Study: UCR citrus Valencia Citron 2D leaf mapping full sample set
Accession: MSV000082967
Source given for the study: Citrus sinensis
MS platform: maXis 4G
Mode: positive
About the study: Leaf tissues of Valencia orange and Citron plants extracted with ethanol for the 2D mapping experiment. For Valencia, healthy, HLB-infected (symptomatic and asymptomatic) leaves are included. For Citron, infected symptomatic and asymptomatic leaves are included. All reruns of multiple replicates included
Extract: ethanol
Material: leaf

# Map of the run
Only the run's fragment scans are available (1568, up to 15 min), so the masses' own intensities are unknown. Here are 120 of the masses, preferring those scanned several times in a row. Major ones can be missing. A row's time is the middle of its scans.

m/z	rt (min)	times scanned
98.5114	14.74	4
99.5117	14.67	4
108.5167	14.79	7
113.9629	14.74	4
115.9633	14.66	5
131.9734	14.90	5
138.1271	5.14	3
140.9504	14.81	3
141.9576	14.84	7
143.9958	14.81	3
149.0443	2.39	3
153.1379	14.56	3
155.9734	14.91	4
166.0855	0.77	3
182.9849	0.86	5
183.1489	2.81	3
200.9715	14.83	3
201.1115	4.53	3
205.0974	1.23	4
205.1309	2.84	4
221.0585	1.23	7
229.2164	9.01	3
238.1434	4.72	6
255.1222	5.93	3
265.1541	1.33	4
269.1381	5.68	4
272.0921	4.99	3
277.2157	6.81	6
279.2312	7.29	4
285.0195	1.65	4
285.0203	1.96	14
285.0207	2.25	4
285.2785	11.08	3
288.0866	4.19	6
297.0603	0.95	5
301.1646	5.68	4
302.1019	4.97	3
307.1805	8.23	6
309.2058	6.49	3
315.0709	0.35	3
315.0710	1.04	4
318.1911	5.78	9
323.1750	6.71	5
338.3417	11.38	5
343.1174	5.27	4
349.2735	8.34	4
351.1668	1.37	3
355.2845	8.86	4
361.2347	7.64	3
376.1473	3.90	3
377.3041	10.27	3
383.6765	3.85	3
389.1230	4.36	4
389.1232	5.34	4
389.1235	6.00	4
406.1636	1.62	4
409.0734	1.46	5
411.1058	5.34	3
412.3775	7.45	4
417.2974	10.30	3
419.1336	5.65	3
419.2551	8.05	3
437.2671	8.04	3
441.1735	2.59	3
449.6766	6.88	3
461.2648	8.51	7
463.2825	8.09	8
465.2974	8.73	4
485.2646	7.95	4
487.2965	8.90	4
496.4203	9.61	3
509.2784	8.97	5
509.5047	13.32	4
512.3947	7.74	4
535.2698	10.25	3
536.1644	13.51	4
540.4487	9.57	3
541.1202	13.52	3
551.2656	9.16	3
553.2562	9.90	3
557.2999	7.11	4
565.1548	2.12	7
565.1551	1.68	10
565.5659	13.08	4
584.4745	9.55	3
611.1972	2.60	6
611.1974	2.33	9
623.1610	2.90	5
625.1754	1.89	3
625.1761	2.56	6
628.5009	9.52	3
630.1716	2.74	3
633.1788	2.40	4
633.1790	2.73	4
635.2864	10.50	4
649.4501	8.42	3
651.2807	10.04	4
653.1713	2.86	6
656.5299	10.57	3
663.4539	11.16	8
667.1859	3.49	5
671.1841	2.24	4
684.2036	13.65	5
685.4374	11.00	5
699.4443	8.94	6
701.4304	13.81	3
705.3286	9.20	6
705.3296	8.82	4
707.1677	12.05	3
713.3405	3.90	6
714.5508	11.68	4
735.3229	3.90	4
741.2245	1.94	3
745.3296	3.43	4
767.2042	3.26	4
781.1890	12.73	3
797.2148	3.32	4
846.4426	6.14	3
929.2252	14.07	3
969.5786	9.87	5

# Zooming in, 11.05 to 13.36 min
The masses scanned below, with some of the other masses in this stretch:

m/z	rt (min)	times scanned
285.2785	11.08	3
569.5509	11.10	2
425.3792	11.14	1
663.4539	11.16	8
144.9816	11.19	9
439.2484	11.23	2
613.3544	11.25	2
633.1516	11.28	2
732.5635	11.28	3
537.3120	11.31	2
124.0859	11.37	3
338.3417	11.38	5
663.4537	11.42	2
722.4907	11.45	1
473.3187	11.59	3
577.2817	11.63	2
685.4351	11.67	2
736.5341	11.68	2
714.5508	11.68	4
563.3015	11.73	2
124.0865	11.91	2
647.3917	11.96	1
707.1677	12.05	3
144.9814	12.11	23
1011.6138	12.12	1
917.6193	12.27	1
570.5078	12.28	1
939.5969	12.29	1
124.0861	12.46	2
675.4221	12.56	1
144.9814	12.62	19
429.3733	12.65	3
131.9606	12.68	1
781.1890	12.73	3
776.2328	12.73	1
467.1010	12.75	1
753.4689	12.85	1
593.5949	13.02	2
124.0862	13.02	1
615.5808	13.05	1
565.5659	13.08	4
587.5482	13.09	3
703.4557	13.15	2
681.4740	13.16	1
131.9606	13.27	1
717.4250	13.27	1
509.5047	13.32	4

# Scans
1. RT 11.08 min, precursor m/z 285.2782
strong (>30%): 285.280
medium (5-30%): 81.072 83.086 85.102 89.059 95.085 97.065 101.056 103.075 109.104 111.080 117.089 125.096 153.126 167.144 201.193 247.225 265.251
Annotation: Composition C18H37O2+; not identified further.

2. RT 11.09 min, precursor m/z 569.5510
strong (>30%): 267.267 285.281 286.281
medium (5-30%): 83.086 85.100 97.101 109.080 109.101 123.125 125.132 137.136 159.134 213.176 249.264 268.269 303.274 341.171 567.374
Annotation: Tentative composition C36H73O4+.

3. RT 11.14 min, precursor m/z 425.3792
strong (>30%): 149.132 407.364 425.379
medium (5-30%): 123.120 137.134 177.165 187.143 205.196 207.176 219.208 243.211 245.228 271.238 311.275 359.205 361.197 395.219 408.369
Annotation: [M+H-2H2O]+ of C30H52O3; best candidate, uncertain: Protopanaxadiol, CC(C)=CCCC(C)(O)C1CCC2(C)C1C(O)CC1C3(C)CCC(O)C(C)(C)C3CCC12C.

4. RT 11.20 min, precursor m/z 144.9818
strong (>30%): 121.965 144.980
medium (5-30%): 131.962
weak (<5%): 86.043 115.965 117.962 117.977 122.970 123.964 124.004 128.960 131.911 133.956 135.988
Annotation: Likely inorganic or metal-containing ion.

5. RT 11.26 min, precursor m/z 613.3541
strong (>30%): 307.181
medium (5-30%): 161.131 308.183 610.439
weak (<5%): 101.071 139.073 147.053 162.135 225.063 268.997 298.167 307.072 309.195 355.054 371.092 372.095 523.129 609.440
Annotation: Tentative composition C40H45N4O2+.
Peak assignments: 161.131 C12H17+ | 307.181 C20H23N2O+

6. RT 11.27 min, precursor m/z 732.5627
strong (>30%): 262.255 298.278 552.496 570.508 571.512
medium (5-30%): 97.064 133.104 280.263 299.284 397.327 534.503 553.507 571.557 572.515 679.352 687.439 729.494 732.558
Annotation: Probably HexCer 34:1;O4, C40H77NO10, as [M+H]+.
Peak assignments: 97.064 C6H9O+ | 280.263 C18H34NO+ | 397.327 C24H45O4+ | 534.503 C38H64N+ | 552.496 C34H66NO4+ | 570.508 C34H68NO5+ | 732.558 C40H78NO10+ precursor

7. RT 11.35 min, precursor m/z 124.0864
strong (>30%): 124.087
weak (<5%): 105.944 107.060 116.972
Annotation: C6H10N3+; most likely C6H9N3 as [M+H]+. No structure assigned.

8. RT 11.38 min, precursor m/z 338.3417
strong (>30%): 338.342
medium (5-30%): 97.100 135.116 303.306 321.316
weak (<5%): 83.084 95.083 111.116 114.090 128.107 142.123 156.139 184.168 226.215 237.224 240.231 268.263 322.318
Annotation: Tentatively the lipid FA 22:1 amide (C22H43NO, [M+H]+).
Peak assignments: 83.084 C6H11+ | 97.100 C7H13+ | 111.116 C8H15+ | 128.107 C7H14NO+ | 135.116 C10H15+ | 142.123 C8H16NO+ | 156.139 C9H18NO+ | 184.168 C11H22NO+ | 226.215 C14H28NO+ | 240.231 C15H30NO+ (C7H14 lost) | 268.263 C17H34NO+ (C5H10 lost) | 321.316 C22H41O+ (NH3 lost) | 338.342 C22H44NO+ precursor

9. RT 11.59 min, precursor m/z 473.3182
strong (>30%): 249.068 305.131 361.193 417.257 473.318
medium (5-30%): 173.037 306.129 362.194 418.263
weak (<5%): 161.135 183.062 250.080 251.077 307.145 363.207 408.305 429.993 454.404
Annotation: C29H46O3P+; most likely C29H45O3P as [M+H]+. No structure assigned. Likely class: Benzene and substituted derivatives.
Peak assignments: 305.131 C17H22O3P+ | 361.193 C21H30O3P+ | 417.257 C25H38O3P+ (C4H8 lost) | 473.318 C29H46O3P+ precursor
Structure candidates for C29H45O3P [M+H]+, most likely first: CC(C)(C)c1ccc(OP(C)(=O)Oc2ccc(C(C)(C)C)cc2C(C)(C)C)c(C(C)(C)C)c1 (0.25) | bis(2,4-ditert-butylphenyl) methyl phosphite, COP(Oc1ccc(C(C)(C)C)cc1C(C)(C)C)Oc1ccc(C(C)(C)C)cc1C(C)(C)C (0.14) | Cc1cc(C(C)(C)C)c(OP(O)Oc2ccc(C(C)(C)C)cc2C(C)(C)C)c(C(C)(C)C)c1 (0.11) | none of these (0.50)

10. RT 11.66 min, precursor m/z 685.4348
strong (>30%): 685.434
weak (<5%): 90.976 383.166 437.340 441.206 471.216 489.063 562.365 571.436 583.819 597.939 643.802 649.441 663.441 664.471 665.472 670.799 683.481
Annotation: Composition C42H63NaO4P+; not identified further. Another ion of the same compound would help confirm this.

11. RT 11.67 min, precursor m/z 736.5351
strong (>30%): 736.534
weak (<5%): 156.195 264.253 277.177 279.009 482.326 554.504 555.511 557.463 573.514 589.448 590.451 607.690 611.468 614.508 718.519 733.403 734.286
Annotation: Tentatively the lipid HexCer 34:2;O3 (C40H75NO9, [M+Na]+). Another ion of the same compound would help confirm this.
Peak assignments: 611.468 C39H63O5+ | 718.519 C40H73NNaO8+ (H2O lost) | 736.534 C40H75NNaO9+ precursor

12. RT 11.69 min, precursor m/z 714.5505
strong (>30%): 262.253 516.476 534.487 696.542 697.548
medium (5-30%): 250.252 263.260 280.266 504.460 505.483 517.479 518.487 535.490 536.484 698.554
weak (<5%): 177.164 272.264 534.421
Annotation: Appears at about the same time as scan 11, and together they fit one molecule, C40H75NO9, as [M+Na]+ there and [M+H]+ here. Tentatively the lipid HexCer 34:2;O3 (C40H75NO9, [M+H]+).
Peak assignments: 250.252 C17H32N+ | 262.253 C18H32N+ | 504.460 C29H62NO5+ | 516.476 C34H62NO2+ | 534.487 C34H64NO3+ | 536.484 C37H62NO+ | 696.542 C40H74NO8+ (H2O lost)

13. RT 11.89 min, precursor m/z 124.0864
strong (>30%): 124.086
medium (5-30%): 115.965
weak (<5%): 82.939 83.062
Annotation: Composition C6H10N3+; not identified further. A better scan would help confirm this.

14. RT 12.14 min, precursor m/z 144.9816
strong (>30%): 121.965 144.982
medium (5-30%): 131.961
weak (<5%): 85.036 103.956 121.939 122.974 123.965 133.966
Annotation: Likely inorganic or metal-containing ion.

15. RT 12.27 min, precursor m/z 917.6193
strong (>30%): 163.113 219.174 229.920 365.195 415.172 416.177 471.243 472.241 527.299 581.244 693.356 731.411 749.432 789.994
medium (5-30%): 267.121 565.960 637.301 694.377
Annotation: Tentative composition C56H85O10+. A better scan would help confirm this.

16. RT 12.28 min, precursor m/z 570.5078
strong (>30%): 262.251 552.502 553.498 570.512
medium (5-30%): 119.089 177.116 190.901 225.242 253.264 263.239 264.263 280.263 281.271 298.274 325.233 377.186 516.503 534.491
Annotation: Composition C34H68NO5+; not identified further.

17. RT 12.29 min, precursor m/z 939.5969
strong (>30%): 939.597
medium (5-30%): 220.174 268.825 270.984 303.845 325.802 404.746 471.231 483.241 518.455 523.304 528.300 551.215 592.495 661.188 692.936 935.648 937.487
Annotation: Tentative composition C56H84NaO10+. Another ion of the same compound would help confirm this.

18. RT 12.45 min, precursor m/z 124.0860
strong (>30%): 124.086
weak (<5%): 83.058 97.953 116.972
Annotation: Tentative composition C6H10N3+. A better scan would help confirm this.

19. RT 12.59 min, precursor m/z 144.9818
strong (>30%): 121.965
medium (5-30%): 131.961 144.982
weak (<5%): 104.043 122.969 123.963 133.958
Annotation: Likely inorganic or metal-containing ion.

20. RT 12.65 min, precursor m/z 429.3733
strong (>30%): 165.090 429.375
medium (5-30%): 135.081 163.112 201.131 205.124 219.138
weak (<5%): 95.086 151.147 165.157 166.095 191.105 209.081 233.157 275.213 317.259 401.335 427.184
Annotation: Composition C29H49O2+; not identified further.
Peak assignments: 95.086 C7H11+ | 135.081 C9H11O+ | 151.147 C11H19+ | 163.112 C11H15O+ | 165.090 C10H13O2+ | 191.105 C12H15O2+ | 219.138 C14H19O2+ | 429.375 C29H49O2+ precursor

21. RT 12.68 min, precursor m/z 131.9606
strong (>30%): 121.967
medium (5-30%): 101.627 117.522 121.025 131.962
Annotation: Likely inorganic or metal-containing ion. A better scan would help confirm this.

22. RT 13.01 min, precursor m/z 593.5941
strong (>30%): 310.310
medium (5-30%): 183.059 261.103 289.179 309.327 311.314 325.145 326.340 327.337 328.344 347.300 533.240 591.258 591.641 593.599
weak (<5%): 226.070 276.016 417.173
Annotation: Likely CCCCCCCCCCCCCCCCCC(=O)NCCNC(=O)CCCCCCCCCCCCCCCCC or a close isomer (C38H76N2O2, [M+H]+). Likely class: Fatty Acyls.
Peak assignments: 309.327 C20H41N2+ | 310.310 C20H40NO+ | 326.340 C21H44NO+ | 327.337 C20H43N2O+ | 593.599 C38H77N2O2+ precursor

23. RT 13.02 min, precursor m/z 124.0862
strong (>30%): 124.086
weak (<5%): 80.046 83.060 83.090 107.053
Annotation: Tentative composition C6H10N3+.

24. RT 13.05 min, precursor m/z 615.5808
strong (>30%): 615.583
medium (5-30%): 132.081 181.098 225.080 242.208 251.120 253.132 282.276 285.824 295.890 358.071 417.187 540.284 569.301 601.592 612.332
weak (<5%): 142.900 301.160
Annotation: Comes out with scan 22, and together they fit one molecule, C38H76N2O2, as [M+H]+ there and [M+Na]+ here. The ion is then C38H76N2NaO2+.

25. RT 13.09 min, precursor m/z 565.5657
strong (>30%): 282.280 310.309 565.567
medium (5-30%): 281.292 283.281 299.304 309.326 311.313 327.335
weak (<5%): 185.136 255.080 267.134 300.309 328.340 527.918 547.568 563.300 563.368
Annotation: Likely N-[2-(hexadecanoylamino)ethyl]octadecanamide, CCCCCCCCCCCCCCCCCC(=O)NCCNC(=O)CCCCCCCCCCCCCCC or a close isomer (C36H72N2O2, [M+H]+).
Peak assignments: 282.280 C18H36NO+ | 299.304 C18H39N2O+ | 309.326 C20H41N2+ | 310.309 C20H40NO+ | 327.335 C20H43N2O+ | 565.567 C36H73N2O2+ precursor

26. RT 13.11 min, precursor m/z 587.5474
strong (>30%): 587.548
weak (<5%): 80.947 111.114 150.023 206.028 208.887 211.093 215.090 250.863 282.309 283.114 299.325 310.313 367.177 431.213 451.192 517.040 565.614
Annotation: Appears at about the same time as scan 25, and together they fit one molecule, C36H72N2O2, as [M+H]+ there and [M+Na]+ here. That would make the ion C36H72N2NaO2+.

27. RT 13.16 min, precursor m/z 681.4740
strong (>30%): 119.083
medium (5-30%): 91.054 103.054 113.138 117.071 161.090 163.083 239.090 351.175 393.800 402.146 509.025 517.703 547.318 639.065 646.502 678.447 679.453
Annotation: Low-mass fragments fit 161.090 C6H13N2O3+, 103.054 C8H7+, 91.054 C7H7+.

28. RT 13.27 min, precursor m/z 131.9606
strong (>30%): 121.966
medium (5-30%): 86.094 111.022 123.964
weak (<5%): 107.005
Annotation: Likely inorganic or metal-containing ion. A better scan would help confirm this.

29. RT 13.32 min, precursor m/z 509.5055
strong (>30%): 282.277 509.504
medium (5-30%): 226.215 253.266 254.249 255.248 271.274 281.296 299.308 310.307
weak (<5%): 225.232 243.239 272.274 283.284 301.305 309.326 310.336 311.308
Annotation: C32H65N2O2+; most likely C32H64N2O2 as [M+H]+. No structure assigned. Likely class: Fatty Acyls.
Peak assignments: 225.232 C14H29N2+ | 226.215 C14H28NO+ | 271.274 C16H35N2O+ | 281.296 C18H37N2+ | 282.277 C18H36NO+ | 309.326 C20H41N2+ | 310.307 C20H40NO+ | 509.504 C32H65N2O2+ precursor
Structure candidates for C32H64N2O2 [M+H]+, most likely first: N-[2-(tetradecanoylamino)ethyl]hexadecanamide, CCCCCCCCCCCCCCCC(=O)NCCNC(=O)CCCCCCCCCCCCC (0.50) | none of these (0.50)

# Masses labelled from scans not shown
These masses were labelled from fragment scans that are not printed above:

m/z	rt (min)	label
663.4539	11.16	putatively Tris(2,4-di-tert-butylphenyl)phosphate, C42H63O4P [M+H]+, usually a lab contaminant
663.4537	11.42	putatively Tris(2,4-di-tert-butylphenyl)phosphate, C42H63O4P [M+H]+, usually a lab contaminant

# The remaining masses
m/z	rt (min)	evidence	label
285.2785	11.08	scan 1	probably C18H37O2+
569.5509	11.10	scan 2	tentatively C36H73O4+
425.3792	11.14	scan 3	tentatively Protopanaxadiol, C30H52O3 [M+H-2H2O]+
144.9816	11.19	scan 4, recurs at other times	probably an inorganic or metal-containing ion (perhaps background, or a peak's tail)
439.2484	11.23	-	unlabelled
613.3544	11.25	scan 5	tentatively C40H45N4O2+
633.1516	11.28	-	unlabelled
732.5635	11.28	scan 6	likely HexCer 34:1;O4, C40H77NO10 [M+H]+
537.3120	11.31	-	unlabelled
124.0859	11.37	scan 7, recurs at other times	probably C6H9N3 [M+H]+ (perhaps background, or a peak's tail)
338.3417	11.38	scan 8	tentatively FA 22:1 amide, C22H43NO [M+H]+, usually a lab contaminant
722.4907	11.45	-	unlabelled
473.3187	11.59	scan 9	probably C29H45O3P [M+H]+
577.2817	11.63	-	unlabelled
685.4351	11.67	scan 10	probably C42H63NaO4P+
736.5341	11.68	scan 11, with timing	probably [M+Na]+ of the molecule that gives 714.5508 (tentatively HexCer 34:2;O3)
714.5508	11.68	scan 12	tentatively HexCer 34:2;O3, C40H75NO9 [M+H]+
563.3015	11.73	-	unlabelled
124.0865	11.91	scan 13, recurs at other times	probably C6H10N3+ (perhaps background, or a peak's tail)
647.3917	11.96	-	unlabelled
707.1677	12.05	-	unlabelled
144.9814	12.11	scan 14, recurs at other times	probably an inorganic or metal-containing ion (perhaps background, or a peak's tail)
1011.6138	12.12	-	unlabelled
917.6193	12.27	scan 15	tentatively C56H85O10+
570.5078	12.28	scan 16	probably C34H68NO5+
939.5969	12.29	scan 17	tentatively C56H84NaO10+
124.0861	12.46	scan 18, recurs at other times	tentatively C6H10N3+ (perhaps background, or a peak's tail)
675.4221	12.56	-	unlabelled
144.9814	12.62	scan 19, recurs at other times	probably an inorganic or metal-containing ion (perhaps background, or a peak's tail)
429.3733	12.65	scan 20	C29H49O2+
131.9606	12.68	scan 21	probably an inorganic or metal-containing ion
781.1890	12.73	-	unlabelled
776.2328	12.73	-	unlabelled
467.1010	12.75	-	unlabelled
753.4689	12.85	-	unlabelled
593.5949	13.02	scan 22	likely CCCCCCCCCCCCCCCCCC(=O)NCCNC(=O)CCCCCCCCCCCCCCCCC or an isomer, C38H76N2O2 [M+H]+, usually a lab contaminant
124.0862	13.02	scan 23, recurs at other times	tentatively C6H10N3+ (perhaps background, or a peak's tail)
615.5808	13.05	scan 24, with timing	probably [M+Na]+ of the molecule that gives 593.5949 (C38H76N2O2), usually a lab contaminant
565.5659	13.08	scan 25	likely N-[2-(hexadecanoylamino)ethyl]octadecanamide or an isomer, C36H72N2O2 [M+H]+, usually a lab contaminant
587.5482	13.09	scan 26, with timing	probably [M+Na]+ of the molecule that gives 565.5659 (likely N-[2-(hexadecanoylamino)ethyl]octadecanamide or an isomer), usually a lab contaminant
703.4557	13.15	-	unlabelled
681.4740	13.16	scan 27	unlabelled
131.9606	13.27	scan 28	probably an inorganic or metal-containing ion
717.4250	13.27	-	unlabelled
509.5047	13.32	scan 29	probably C32H64N2O2 [M+H]+

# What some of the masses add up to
- At 11.68 min, 2 masses probably come from one molecule, tentatively HexCer 34:2;O3 (C40H75NO9): 714.5508 [M+H]+ and 736.5341 [M+Na]+.
- At 13.02 min, 2 masses probably come from one molecule, likely CCCCCCCCCCCCCCCCCC(=O)NCCNC(=O)CCCCCCCCCCCCCCCCC or an isomer (C38H76N2O2), usually a lab contaminant: 593.5949 [M+H]+ and 615.5808 [M+Na]+.
- At 13.08 min, 2 masses probably come from one molecule, likely N-[2-(hexadecanoylamino)ethyl]octadecanamide or an isomer (C36H72N2O2), usually a lab contaminant: 565.5659 [M+H]+ and 587.5482 [M+Na]+.